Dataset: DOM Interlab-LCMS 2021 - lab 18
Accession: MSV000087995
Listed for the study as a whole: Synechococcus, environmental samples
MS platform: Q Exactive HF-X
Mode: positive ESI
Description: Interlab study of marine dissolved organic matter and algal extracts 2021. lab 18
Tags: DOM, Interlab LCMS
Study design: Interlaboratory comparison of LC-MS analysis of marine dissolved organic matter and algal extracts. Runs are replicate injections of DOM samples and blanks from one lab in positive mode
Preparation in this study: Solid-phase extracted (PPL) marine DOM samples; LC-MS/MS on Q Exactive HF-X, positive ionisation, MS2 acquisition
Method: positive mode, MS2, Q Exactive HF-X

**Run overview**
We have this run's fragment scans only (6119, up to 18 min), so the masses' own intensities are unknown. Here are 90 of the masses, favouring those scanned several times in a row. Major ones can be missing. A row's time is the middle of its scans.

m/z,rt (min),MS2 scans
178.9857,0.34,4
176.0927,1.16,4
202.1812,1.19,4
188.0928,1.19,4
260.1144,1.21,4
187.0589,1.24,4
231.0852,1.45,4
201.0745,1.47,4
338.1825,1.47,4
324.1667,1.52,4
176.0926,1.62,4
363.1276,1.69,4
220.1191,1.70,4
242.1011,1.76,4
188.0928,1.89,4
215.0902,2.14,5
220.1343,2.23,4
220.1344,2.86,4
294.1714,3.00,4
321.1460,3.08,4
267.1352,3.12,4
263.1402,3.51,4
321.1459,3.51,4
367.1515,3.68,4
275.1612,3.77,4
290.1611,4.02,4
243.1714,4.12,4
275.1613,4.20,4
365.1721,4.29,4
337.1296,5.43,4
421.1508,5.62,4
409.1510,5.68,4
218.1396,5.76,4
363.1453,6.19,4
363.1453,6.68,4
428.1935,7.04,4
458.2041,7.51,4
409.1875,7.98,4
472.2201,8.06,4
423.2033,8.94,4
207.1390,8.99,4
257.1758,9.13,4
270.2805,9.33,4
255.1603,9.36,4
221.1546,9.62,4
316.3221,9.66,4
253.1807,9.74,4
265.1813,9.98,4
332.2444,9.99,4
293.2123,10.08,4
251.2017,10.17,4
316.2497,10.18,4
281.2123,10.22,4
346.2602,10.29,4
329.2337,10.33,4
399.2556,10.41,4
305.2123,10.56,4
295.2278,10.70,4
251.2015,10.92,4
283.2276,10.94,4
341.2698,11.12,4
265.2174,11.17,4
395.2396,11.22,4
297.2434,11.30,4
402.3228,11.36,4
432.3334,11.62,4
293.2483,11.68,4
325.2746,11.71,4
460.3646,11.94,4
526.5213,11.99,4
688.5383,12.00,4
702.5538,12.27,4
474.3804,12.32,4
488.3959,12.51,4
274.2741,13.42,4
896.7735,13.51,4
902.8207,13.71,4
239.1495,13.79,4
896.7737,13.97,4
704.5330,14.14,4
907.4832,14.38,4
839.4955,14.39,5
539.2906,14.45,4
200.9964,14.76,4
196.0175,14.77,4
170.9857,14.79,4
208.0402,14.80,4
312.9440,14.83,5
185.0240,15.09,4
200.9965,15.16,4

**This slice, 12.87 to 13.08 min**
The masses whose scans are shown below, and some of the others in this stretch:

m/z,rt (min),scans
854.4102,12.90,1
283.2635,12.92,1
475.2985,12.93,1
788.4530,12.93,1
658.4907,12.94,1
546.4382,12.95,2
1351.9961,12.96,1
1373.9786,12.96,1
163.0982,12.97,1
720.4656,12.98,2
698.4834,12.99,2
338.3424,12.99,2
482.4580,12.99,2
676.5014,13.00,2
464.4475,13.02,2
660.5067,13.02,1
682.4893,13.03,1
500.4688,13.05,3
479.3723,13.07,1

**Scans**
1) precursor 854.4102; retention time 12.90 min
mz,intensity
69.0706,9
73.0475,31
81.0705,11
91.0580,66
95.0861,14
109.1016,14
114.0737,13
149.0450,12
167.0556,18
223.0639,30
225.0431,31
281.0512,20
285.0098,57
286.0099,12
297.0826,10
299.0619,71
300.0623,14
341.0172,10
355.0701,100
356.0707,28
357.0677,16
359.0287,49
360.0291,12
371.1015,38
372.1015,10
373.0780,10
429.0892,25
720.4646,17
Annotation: Small ions: 109.1016 C8H13+, 95.0861 C7H11+, 81.0705 C6H9+, 69.0706 C5H9+. No formula scored well. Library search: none.

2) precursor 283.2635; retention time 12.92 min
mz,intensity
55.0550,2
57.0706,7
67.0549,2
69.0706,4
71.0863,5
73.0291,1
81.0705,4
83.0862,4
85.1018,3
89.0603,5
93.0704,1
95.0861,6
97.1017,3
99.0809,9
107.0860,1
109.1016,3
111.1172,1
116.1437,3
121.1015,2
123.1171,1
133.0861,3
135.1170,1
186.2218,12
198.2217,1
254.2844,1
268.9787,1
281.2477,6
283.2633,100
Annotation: Assigned product ions: 99.0809 C6H11O+, 57.0706 C4H9+. Ion C18H35O2+, likely [M+H]+ of C18H34O2; structure open. Estimated probability 0.73.

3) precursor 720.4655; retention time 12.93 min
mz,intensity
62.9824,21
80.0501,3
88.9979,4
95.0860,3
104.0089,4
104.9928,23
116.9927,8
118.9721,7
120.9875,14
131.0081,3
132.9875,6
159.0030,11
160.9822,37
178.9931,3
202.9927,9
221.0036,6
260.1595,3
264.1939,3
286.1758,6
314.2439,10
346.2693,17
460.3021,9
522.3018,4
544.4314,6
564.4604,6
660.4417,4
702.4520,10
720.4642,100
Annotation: Mass differences fit H2O to 702.4520, C2H4O2 to 660.4417, C6H8O6 to 544.4314. Small ions: 95.0860 C7H11+, 80.0501 C5H6N+. No formula scored well. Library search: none.

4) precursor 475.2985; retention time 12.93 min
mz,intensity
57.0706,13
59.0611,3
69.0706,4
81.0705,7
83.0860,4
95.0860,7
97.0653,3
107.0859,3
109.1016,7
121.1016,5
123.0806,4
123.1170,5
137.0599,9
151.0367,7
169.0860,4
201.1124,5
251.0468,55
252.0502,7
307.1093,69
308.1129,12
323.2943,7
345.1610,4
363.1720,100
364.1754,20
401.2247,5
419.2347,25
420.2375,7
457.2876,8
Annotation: Mass differences fit C4H8 to 419.2347. Fragment formulas: 419.2347 C24H36O4P+, 363.1720 C20H28O4P+, 307.1093 C16H20O4P+, 251.0468 C12H12O4P+. [M+H]+ of C28H43O4P; best candidate, uncertain: bis(2,4-ditert-butylphenyl) hydrogen phosphate, CC(C)(C)c1ccc(OP(=O)(O)Oc2ccc(C(C)(C)C)cc2C(C)(C)C)c(C(C)(C)C)c1. Estimated probability 0.54. Class: Organic phosphoric acids and derivatives.
Chance of each structure for C28H43O4P [M+H]+: bis(2,4-ditert-butylphenyl) hydrogen phosphate, CC(C)(C)c1ccc(OP(=O)(O)Oc2ccc(C(C)(C)C)cc2C(C)(C)C)c(C(C)(C)C)c1: 0.54; not listed: 0.46

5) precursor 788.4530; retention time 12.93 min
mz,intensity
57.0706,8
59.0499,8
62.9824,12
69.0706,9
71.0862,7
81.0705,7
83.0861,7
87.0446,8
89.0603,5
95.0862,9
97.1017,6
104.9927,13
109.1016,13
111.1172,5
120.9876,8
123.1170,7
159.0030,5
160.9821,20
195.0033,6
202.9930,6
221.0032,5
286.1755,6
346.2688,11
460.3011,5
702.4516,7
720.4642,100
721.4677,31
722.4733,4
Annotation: Small ions: 109.1016 C8H13+, 95.0862 C7H11+, 87.0446 C4H7O2+, 69.0706 C5H9+, 57.0706 C4H9+. No formula scored well. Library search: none.

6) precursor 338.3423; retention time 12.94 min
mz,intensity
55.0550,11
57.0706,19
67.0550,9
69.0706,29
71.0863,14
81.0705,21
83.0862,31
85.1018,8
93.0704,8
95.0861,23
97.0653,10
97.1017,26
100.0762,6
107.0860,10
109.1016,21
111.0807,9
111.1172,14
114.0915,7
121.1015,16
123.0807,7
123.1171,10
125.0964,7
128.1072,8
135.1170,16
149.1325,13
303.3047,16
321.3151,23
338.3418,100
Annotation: Losses: H3N (ammonia) to 321.3151. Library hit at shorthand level: FA 22:1 amide | C22H43NO | [M+H]+. Double-bond position and branching are not determined.

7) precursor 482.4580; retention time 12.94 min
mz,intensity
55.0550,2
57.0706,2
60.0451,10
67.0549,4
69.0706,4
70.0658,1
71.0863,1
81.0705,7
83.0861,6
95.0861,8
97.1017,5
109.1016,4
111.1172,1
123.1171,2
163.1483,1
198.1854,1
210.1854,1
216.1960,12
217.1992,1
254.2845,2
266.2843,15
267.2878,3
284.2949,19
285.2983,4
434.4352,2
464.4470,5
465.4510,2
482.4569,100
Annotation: Fragments: 284.2949 C18H38NO+, 266.2843 C18H36N+, 216.1960 C12H26NO2+, 60.0451 C2H6NO+. Composition C30H60NO3+; not identified further. Estimated probability 1.00.

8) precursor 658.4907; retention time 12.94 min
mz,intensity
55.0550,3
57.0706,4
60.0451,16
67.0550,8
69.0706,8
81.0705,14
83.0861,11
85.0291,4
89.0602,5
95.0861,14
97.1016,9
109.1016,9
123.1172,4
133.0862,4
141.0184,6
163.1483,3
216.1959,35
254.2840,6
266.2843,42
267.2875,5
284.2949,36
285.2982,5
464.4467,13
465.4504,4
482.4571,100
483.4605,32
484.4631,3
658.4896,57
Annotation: Mass differences fit C6H8O6 to 482.4571. Assigned ions: 482.4571 C30H60NO3+, 284.2949 C18H38NO+, 266.2843 C18H36N+, 216.1959 C12H26NO2+, 95.0861 C7H11+, 60.0451 C2H6NO+. Ion formula probably C36H68NO9+. Estimated probability 0.81.

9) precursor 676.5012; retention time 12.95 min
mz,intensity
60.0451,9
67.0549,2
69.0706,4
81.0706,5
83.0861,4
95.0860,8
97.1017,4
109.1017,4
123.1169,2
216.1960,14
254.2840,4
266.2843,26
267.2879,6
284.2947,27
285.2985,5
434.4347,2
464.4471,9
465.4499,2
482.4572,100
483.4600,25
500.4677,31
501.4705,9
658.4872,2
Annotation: Fragment formulas: 500.4677 C30H62NO4+, 482.4572 C30H60NO3+, 284.2947 C18H38NO+, 266.2843 C18H36N+, 216.1960 C12H26NO2+, 60.0451 C2H6NO+. Ion C36H70NO10+, likely [M+H]+ of C36H69NO10; structure open. Estimated probability 0.94.
Chance of each structure for C36H69NO10 [M+H]+: CCCCCCCCCCCCCCCC(O)C(COC1OC(C(=O)O)C(O)C(O)C1O)NC(=O)C(O)CCCCCCCCCC (in silico): 0.19; not listed: 0.81

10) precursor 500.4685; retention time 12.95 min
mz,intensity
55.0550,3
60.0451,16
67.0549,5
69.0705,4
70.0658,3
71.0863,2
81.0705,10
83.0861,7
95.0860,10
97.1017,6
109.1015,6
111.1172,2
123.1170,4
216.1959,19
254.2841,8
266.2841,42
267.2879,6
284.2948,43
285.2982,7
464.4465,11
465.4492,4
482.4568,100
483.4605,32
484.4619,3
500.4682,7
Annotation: Assigned product ions: 482.4568 C30H60NO3+, 284.2948 C18H38NO+. Composition C30H62NO4+; not identified further. Estimated probability 1.00. Class: Sphingolipids.

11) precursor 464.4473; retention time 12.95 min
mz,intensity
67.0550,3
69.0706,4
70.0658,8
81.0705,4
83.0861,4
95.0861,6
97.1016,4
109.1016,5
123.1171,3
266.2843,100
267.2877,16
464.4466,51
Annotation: Composition C30H58NO2+; not identified further. Another ion of the same compound would help confirm this. Estimated probability 0.94.

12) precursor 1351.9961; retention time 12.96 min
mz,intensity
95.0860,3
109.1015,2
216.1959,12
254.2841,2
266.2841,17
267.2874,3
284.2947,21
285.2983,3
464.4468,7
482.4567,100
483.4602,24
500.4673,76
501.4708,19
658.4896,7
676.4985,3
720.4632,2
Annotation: Comes out with scan 9, and together they fit one molecule, C36H69NO10, as [M+H]+ there and [2M+H]+ here. The ion is then C72H139N2O20+.

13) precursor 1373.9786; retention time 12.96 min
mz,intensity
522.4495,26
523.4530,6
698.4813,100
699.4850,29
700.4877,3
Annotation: Appears at about the same time as scan 9, and together they fit one molecule, C36H69NO10, as [M+H]+ there and [2M+Na]+ here. So this ion is probably C72H138N2NaO20+.

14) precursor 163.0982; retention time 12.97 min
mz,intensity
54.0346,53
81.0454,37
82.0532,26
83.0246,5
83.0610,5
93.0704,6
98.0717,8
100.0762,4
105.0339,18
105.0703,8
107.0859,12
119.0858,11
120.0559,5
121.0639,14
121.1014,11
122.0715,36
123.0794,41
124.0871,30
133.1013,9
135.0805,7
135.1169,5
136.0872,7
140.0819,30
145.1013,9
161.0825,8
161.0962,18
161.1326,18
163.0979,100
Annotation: Fragment formulas: 136.0872 C7H10N3+, 124.0871 C6H10N3+, 122.0715 C6H8N3+, 98.0717 C4H8N3+, 81.0454 C4H5N2+, 54.0346 C3H4N+. Composition C8H11N4+; not identified further. Estimated probability 1.00.

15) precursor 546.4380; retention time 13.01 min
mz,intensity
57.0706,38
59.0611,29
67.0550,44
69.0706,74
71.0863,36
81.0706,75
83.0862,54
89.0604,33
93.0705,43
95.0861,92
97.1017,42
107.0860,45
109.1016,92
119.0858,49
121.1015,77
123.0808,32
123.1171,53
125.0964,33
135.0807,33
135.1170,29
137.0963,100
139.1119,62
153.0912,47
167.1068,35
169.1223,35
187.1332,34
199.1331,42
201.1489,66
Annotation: Assigned product ions: 137.0963 C9H13O+, 95.0861 C7H11+. Ion C30H60NO7+, likely [M+NH4]+ of C30H56O7; structure open. Estimated probability 0.98. Class: Fatty Acyls.

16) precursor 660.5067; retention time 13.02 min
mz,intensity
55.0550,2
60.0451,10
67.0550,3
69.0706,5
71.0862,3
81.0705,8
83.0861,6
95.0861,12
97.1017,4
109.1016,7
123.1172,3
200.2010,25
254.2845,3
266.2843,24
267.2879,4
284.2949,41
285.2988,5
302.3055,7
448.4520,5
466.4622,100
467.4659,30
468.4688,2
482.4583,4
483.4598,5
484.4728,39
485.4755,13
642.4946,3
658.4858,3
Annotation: Assigned ions: 484.4728 C30H62NO3+, 466.4622 C30H60NO2+, 284.2949 C18H38NO+. Ion C36H70NO9+, likely [M+H]+ of C36H69NO9; structure open. Estimated probability 0.95.
Chance of each structure for C36H69NO9 [M+H]+: CCCCCCCCCCCCCCCC(O)C(COC1OC(C(=O)O)C(O)C(O)C1O)NC(=O)CCCCCCCCCCC (in silico): 0.20; not listed: 0.80

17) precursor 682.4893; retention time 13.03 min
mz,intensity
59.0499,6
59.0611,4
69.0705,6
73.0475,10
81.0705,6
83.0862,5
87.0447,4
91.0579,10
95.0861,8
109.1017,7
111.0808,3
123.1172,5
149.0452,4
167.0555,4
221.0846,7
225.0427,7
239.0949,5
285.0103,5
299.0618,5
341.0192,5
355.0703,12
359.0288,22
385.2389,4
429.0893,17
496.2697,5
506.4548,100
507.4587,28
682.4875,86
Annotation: Appears at about the same time as scan 16, and together they fit one molecule, C36H69NO9, as [M+H]+ there and [M+Na]+ here. So this ion is probably C36H69NNaO9+.

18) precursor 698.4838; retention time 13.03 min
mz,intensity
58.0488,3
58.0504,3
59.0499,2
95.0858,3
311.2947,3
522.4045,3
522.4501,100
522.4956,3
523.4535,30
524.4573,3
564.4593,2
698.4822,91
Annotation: Appears at about the same time as scan 9, and together they fit one molecule, C36H69NO10, as [M+H]+ there and [M+Na]+ here. That would make the ion C36H69NNaO10+.

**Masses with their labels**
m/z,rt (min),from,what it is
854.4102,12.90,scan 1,unlabelled
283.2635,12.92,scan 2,probably C18H34O2 [M+H]+
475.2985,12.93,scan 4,"tentatively bis(2,4-ditert-butylphenyl) hydrogen phosphate, C28H43O4P [M+H]+, usually a lab contaminant"
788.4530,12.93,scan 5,unlabelled
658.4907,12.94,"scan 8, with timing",probably [M+H-H2O]+ of the molecule that gives 676.5014 (C36H69NO10)
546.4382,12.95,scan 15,probably C30H56O7 [M+NH4]+
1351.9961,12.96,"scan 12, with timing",probably [2M+H]+ of the molecule that gives 676.5014 (C36H69NO10)
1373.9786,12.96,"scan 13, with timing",probably [2M+Na]+ of the molecule that gives 676.5014 (C36H69NO10)
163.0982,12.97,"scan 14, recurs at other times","C8H11N4+ (perhaps background, or a peak's tail)"
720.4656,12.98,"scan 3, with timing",probably [M+2Na-H]+ of the molecule that gives 676.5014 (C36H69NO10)
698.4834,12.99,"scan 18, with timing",probably [M+Na]+ of the molecule that gives 676.5014 (C36H69NO10)
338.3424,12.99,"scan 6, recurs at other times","putatively FA 22:1 amide, C22H43NO [M+H]+, usually a lab contaminant (perhaps background, or a peak's tail)"
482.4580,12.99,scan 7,C30H60NO3+
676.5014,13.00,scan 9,probably C36H69NO10 [M+H]+
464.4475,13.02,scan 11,probably C30H58NO2+
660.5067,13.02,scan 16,probably C36H69NO9 [M+H]+
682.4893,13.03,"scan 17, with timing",probably [M+Na]+ of the molecule that gives 660.5067 (C36H69NO9)
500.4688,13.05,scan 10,C30H62NO4+
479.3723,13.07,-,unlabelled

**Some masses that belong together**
- At 13.00 min, 6 masses probably come from one molecule, C36H69NO10: 676.5014 [M+H]+, 698.4834 [M+Na]+, 658.4907 [M+H-H2O]+, 720.4656 [M+2Na-H]+, 1351.9961 [2M+H]+ and 1373.9786 [2M+Na]+.
- At 13.02 min, 2 masses probably come from one molecule, C36H69NO9: 660.5067 [M+H]+ and 682.4893 [M+Na]+.